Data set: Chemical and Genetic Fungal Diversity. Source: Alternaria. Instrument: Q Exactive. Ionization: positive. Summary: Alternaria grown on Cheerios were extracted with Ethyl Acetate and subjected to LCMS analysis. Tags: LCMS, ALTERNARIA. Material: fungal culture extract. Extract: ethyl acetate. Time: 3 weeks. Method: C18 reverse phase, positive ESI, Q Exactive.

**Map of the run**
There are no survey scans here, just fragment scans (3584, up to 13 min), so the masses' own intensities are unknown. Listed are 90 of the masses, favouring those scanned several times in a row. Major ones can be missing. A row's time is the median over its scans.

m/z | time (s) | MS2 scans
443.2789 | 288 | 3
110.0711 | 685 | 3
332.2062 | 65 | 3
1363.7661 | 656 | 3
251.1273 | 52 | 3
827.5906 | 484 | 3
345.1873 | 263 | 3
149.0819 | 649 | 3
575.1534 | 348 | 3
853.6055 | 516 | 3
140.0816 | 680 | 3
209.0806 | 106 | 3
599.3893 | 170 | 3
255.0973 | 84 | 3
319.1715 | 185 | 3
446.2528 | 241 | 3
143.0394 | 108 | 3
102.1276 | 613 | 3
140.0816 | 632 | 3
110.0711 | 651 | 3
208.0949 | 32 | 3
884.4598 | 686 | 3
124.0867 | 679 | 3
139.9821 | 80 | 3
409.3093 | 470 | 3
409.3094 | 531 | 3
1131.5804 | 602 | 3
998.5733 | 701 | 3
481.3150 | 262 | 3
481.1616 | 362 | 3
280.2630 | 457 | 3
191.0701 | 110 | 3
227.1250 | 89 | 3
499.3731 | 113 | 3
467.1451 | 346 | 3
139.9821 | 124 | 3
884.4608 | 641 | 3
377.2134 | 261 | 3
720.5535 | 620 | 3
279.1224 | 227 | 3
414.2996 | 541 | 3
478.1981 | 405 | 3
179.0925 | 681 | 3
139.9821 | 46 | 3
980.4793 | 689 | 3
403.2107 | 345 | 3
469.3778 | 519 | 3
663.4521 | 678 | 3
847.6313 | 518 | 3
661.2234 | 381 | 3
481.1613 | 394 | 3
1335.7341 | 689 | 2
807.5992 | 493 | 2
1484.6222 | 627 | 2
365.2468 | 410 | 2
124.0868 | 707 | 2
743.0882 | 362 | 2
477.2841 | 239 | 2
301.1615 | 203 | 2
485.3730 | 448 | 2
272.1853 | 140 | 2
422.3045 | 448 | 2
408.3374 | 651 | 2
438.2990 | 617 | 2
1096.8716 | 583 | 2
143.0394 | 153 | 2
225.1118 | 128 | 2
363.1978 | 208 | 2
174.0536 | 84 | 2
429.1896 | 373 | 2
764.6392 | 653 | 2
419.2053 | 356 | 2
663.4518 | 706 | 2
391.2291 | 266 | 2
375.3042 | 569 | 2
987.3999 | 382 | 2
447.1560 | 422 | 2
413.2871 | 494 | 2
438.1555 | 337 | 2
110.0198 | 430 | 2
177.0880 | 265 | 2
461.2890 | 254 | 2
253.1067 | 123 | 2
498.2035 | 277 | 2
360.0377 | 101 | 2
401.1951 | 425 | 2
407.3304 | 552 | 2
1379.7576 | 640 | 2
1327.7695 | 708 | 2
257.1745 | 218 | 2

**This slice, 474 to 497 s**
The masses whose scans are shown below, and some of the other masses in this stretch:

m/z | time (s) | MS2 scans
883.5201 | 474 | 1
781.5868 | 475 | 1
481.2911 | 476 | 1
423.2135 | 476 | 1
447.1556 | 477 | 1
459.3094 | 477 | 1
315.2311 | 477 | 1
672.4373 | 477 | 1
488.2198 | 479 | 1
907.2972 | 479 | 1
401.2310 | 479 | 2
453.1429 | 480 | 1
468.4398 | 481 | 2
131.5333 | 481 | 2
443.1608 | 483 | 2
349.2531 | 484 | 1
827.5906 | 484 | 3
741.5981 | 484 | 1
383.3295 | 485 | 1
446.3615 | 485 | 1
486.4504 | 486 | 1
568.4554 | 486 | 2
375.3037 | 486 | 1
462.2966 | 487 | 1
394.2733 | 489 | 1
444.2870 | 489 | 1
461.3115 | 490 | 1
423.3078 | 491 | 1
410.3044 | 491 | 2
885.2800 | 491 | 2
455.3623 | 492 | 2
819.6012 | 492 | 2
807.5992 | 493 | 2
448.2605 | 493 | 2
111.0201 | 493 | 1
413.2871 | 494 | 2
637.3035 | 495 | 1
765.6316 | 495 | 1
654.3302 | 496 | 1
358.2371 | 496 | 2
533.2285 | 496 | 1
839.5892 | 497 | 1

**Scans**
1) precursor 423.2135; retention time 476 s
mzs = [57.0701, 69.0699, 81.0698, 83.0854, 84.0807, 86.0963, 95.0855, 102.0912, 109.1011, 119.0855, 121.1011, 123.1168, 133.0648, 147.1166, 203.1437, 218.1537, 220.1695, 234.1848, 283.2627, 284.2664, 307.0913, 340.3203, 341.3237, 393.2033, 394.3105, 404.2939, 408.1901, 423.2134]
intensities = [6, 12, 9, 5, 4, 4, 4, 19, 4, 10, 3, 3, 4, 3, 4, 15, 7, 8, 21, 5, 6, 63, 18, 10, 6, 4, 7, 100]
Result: Precursor loses CH2O to 393.2033. Fragments with one fitting formula: 147.1166 C11H15+, 123.1168 C9H15+, 121.1011 C9H13+, 119.0855 C9H11+, 109.1011 C8H13+, 102.0912 C5H12NO+, 95.0855 C7H11+, 86.0963 C5H12N+, 84.0807 C5H10N+, 83.0854 C6H11+, 81.0698 C6H9+, 69.0699 C5H9+, 57.0701 C4H9+.

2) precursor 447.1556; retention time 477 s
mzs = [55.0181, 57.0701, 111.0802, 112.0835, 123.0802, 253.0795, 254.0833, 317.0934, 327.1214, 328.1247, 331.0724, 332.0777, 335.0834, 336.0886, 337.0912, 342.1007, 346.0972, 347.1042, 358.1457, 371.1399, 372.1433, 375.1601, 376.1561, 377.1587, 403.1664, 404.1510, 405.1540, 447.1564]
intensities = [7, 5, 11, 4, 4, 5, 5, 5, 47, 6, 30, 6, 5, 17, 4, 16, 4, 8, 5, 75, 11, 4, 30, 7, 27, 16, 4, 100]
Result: Precursor loses HNCO to 404.1510, CO2 to 403.1664. Fragments with one fitting formula: 123.0802 C8H11O+, 111.0802 C7H11O+, 57.0701 C4H9+, 55.0181 C3H3O+.

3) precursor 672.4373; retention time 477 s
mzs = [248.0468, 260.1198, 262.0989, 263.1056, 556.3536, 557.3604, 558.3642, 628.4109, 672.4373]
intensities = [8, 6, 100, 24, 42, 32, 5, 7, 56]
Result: Candidate ion formulas, none certain: C39H63NO6P+ 0.41.

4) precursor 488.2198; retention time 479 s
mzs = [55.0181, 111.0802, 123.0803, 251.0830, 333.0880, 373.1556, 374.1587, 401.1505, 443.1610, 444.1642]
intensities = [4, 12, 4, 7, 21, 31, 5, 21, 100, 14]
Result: Precursor loses C2H7N to 443.1610. Fragments with one fitting formula: 111.0802 C7H11O+. Candidate ion formulas, none certain: C26H35NO6P+ 0.10.

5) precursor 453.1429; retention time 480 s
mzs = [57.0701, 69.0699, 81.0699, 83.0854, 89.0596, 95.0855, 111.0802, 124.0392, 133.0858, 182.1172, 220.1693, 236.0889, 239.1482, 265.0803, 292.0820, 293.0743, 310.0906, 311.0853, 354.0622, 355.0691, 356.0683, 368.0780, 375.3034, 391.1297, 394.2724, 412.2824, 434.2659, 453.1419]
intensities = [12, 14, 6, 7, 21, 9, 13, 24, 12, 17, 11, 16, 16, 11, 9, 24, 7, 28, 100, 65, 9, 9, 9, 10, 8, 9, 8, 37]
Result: Fragments with one fitting formula: 133.0858 C6H13O3+, 124.0392 C6H6NO2+, 111.0802 C7H11O+, 95.0855 C7H11+, 89.0596 C4H9O2+, 83.0854 C6H11+, 81.0699 C6H9+, 69.0699 C5H9+, 57.0701 C4H9+. Often a marker: 89.0596 (polyethylene glycol unit); isomers are possible.

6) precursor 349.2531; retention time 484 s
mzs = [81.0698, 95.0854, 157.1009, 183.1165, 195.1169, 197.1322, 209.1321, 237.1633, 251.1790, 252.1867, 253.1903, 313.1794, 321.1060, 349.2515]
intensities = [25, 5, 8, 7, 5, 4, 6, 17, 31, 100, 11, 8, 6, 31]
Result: Candidate ion formulas, none certain: C25H33O+ 0.76. Assuming C25H33O+: fragment formulas: 251.1790 C19H23+, 237.1633 C18H21+, 209.1321 C16H17+, 197.1322 C15H17+, 195.1169 C15H15+, 183.1165 C14H15+, 157.1009 C12H13+, 95.0854 C7H11+, 81.0698 C6H9+.

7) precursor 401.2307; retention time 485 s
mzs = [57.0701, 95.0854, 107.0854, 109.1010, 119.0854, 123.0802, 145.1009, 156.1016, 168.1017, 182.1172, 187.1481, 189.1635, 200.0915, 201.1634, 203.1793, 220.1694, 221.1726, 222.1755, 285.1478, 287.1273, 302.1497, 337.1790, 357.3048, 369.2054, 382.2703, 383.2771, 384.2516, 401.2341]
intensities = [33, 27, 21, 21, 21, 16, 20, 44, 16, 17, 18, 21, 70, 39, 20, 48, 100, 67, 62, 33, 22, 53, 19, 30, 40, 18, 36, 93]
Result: Precursor loses CH4O to 369.2054. Fragments with one fitting formula: 156.1016 C8H14NO2+, 145.1009 C11H13+, 123.0802 C8H11O+, 119.0854 C9H11+, 109.1010 C8H13+, 107.0854 C8H11+, 95.0854 C7H11+, 57.0701 C4H9+.

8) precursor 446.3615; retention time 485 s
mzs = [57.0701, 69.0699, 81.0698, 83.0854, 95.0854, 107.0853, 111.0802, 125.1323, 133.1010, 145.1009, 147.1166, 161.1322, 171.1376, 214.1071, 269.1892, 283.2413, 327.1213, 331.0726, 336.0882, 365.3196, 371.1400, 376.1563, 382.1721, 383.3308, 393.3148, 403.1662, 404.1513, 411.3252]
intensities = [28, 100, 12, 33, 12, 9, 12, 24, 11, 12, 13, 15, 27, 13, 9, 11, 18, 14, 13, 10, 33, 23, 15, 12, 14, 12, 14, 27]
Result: Ion C28H48NO3+, likely [M+NH4]+ of C28H44O3; structure open.
Peak formulas, by exact mass:
- 57.0701 C4H9+
- 69.0699 C5H9+
- 81.0698 C6H9+
- 83.0854 C6H11+
- 95.0854 C7H11+
- 107.0853 C8H11+
- 111.0802 C7H11O+
- 125.1323 C9H17+
- 133.1010 C10H13+
- 145.1009 C11H13+
- 147.1166 C11H15+
- 161.1322 C12H17+
- 171.1376 C10H19O2+
- 283.2413 C21H31+
- 365.3196 C27H41+
- 383.3308 C27H43O+ (CH5NO2 lost)
- 393.3148 C28H41O+ (2 H2O + NH3 lost)
- 411.3252 C28H43O2+ (H2O + NH3 lost)

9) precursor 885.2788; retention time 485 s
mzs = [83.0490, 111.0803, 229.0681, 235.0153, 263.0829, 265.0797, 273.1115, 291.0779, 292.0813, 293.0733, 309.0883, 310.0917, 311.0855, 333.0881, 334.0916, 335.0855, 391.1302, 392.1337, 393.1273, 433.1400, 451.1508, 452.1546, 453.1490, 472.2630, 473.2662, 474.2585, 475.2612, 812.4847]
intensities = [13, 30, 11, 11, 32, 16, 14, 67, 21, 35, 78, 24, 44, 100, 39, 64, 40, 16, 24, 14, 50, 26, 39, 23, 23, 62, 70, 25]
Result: Fragments with one fitting formula: 111.0803 C7H11O+, 83.0490 C5H7O+.

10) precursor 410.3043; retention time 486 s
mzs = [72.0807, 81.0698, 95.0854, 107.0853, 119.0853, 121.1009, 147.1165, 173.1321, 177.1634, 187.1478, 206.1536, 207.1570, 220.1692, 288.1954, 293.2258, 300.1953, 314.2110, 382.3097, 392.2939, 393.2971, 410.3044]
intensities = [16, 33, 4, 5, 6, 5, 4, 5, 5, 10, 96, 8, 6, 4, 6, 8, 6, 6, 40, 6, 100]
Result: Ion formula C27H40NO2+; adduct and structure open.
Peak formulas, by exact mass:
- 72.0807 C4H10N+
- 81.0698 C6H9+
- 95.0854 C7H11+
- 107.0853 C8H11+
- 119.0853 C9H11+
- 121.1009 C9H13+
- 147.1165 C11H15+
- 173.1321 C13H17+
- 177.1634 C13H21+
- 187.1478 C14H19+
- 206.1536 C13H20NO+
- 220.1692 C14H22NO+
- 288.1954 C18H26NO2+
- 293.2258 C22H29+
- 300.1953 C19H26NO2+
- 314.2110 C20H28NO2+ (C7H12 lost)
- 382.3097 C26H40NO+ (CO lost)
- 392.2939 C27H38NO+ (H2O lost)
- 410.3044 C27H40NO2+ precursor

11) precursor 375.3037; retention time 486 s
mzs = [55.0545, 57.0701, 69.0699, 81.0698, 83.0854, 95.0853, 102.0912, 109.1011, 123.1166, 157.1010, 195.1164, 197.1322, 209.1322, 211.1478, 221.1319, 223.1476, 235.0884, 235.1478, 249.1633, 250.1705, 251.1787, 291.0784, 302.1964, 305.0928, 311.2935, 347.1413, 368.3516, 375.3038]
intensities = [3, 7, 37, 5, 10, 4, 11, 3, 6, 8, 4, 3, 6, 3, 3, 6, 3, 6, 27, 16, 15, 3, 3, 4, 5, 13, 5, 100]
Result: Ion formula C28H39+; adduct and structure open.
Peak formulas, by exact mass:
- 55.0545 C4H7+
- 57.0701 C4H9+
- 69.0699 C5H9+
- 81.0698 C6H9+
- 83.0854 C6H11+
- 95.0853 C7H11+
- 109.1011 C8H13+
- 123.1166 C9H15+
- 157.1010 C12H13+
- 195.1164 C15H15+
- 197.1322 C15H17+
- 209.1322 C16H17+
- 211.1478 C16H19+
- 221.1319 C17H17+
- 223.1476 C17H19+
- 235.1478 C18H19+
- 249.1633 C19H21+
- 250.1705 C19H22+•
- 251.1787 C19H23+
- 375.3038 C28H39+ precursor

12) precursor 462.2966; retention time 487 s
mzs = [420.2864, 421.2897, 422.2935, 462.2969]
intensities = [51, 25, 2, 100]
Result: Ion formula C28H41NNaO3+; adduct and structure open. Another ion of the same compound would help confirm this.
Peak formulas, by exact mass:
- 420.2864 C26H39NNaO2+ (C2H2O lost)
- 462.2969 C28H41NNaO3+ precursor

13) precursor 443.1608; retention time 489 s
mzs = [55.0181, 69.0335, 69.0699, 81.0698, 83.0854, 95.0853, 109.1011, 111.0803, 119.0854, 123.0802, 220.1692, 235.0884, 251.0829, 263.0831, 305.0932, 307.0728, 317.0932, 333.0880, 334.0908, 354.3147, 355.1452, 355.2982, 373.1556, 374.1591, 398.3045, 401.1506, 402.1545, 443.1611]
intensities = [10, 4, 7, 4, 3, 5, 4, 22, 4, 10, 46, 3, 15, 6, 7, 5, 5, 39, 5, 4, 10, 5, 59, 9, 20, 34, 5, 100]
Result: Precursor loses C2H2O to 401.1506. Fragments with one fitting formula: 123.0802 C8H11O+, 119.0854 C9H11+, 111.0803 C7H11O+, 109.1011 C8H13+, 95.0853 C7H11+, 83.0854 C6H11+, 81.0698 C6H9+, 69.0699 C5H9+, 69.0335 C4H5O+, 55.0181 C3H3O+. Candidate ion formulas, none certain: C23H24FN2O6+ 0.28.

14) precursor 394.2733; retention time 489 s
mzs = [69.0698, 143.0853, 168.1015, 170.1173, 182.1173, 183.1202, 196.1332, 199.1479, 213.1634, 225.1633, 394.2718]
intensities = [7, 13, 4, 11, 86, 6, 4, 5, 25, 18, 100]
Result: Tentative composition C26H36NO2+.
Peak formulas, by exact mass:
- 69.0698 C5H9+
- 143.0853 C11H11+
- 168.1015 C9H14NO2+
- 170.1173 C9H16NO2+
- 182.1173 C10H16NO2+
- 196.1332 C11H18NO2+
- 199.1479 C15H19+
- 213.1634 C16H21+
- 225.1633 C17H21+
- 394.2718 C26H36NO2+ precursor

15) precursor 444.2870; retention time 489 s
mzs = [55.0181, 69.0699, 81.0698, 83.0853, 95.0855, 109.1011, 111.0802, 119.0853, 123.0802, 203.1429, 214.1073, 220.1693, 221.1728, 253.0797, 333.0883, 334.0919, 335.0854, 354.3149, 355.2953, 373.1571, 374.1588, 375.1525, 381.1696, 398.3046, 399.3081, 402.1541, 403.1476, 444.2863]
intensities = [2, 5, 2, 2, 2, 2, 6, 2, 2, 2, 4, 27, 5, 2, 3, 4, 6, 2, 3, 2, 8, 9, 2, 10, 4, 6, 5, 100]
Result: Tentative composition C28H39NNaO2+. Another ion of the same compound would help confirm this.

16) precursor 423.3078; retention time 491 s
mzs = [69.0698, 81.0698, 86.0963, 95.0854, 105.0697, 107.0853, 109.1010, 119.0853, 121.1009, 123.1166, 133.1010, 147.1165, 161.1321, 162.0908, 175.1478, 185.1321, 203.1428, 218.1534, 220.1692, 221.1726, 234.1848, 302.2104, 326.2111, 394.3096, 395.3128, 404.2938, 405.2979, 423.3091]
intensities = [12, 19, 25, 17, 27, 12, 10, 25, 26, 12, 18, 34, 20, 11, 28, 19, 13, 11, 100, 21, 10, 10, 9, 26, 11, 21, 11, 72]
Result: Precursor loses H2O to 405.2979. Fragments with one fitting formula: 161.1321 C12H17+, 147.1165 C11H15+, 133.1010 C10H13+, 123.1166 C9H15+, 121.1009 C9H13+, 119.0853 C9H11+, 109.1010 C8H13+, 107.0853 C8H11+, 105.0697 C8H9+, 95.0854 C7H11+, 86.0963 C5H12N+, 81.0698 C6H9+, 69.0698 C5H9+. Often a marker: 86.0963 (leucine or isoleucine immonium); isomers are possible.

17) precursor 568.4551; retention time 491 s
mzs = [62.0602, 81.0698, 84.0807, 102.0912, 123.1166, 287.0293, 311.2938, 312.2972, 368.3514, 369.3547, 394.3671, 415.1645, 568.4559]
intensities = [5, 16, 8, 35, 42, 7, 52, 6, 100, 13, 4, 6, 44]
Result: Ion C33H62NO6+, likely [M+H]+ of C33H61NO6; structure open. Class: Fatty Acyls.
Peak formulas, by exact mass:
- 62.0602 C2H8NO+
- 81.0698 C6H9+
- 84.0807 C5H10N+
- 102.0912 C5H12NO+
- 123.1166 C9H15+
- 311.2938 C20H39O2+
- 368.3514 C23H46NO2+
- 394.3671 C25H48NO2+
- 568.4559 C33H62NO6+ precursor
Chance of each structure for C33H61NO6 [M+H]+:
- CCCCCCCCCCCCCCCCCC(=O)OCCN1C(C)(C)CC(OC(=O)CCC(=O)O)CC1(C)C (in silico), p=0.22
- not listed, p=0.78

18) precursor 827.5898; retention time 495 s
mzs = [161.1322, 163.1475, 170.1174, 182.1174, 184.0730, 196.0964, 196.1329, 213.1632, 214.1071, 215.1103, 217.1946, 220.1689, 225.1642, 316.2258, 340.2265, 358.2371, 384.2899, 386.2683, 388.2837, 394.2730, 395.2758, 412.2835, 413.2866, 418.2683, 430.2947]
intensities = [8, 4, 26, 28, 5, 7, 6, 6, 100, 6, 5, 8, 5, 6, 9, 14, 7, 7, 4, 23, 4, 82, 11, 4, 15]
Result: Tentative composition C52H79N2O6+. Another ion of the same compound would help confirm this.
Peak formulas, by exact mass:
- 161.1322 C12H17+
- 163.1475 C12H19+
- 170.1174 C9H16NO2+
- 182.1174 C10H16NO2+
- 196.0964 C10H14NO3+
- 196.1329 C11H18NO2+
- 213.1632 C16H21+
- 214.1071 C10H16NO4+
- 217.1946 C16H25+
- 220.1689 C14H22NO+
- 225.1642 C17H21+
- 316.2258 C20H30NO2+
- 340.2265 C22H30NO2+
- 358.2371 C22H32NO3+
- 384.2899 C25H38NO2+
- 386.2683 C24H36NO3+
- 388.2837 C24H38NO3+
- 394.2730 C26H36NO2+
- 412.2835 C26H38NO3+
- 430.2947 C26H40NO4+

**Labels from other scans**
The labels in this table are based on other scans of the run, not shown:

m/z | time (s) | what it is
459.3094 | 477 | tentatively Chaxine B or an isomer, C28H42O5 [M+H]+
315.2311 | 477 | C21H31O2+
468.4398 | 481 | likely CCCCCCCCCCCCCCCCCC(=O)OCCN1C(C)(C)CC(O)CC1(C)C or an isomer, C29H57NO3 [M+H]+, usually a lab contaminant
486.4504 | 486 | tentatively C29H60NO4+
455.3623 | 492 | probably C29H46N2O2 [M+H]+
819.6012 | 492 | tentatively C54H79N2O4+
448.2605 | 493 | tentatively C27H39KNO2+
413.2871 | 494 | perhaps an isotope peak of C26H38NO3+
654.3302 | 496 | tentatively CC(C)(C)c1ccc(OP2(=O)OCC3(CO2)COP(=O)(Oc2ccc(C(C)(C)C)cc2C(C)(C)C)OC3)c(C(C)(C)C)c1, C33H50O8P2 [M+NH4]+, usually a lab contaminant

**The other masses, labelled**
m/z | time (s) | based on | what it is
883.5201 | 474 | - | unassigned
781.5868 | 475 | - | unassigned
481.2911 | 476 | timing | probably [M+Na]+ of the molecule that gives 459.3094 (tentatively Chaxine B or an isomer)
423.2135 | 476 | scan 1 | unassigned
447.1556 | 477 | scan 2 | unassigned
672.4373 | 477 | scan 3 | unassigned
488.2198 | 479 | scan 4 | unassigned
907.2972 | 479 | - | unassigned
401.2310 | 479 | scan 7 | unassigned
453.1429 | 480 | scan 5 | unassigned
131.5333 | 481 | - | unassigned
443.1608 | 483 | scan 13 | unassigned
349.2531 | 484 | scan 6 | unassigned
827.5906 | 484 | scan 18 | tentatively C52H79N2O6+
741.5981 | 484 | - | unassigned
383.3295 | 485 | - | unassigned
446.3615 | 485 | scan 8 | probably C28H44O3 [M+NH4]+
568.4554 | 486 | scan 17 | probably C33H61NO6 [M+H]+
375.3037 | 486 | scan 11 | C28H39+
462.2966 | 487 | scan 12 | probably C28H41NNaO3+
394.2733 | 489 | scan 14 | tentatively C26H36NO2+
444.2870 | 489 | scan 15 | tentatively C28H39NNaO2+
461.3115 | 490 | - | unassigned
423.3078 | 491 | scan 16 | unassigned
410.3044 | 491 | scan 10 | C27H40NO2+
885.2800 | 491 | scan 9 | unassigned
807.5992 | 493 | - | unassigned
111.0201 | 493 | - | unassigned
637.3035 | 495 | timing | probably [M+H]+ of the molecule that gives 654.3302 (C33H50O8P2), usually a lab contaminant
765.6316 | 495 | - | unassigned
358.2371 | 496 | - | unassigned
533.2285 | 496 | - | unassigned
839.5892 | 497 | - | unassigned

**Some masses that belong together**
- At 477 s, 2 masses probably come from one molecule, tentatively Chaxine B or an isomer (C28H42O5): 459.3094 [M+H]+ and 481.2911 [M+Na]+.
- At 496 s, 2 masses probably come from one molecule, tentatively CC(C)(C)c1ccc(OP2(=O)OCC3(CO2)COP(=O)(Oc2ccc(C(C)(C)C)cc2C(C)(C)C)OC3)c(C(C)(C)C)c1 (C33H50O8P2), usually a lab contaminant: 654.3302 [M+NH4]+ and 637.3035 [M+H]+.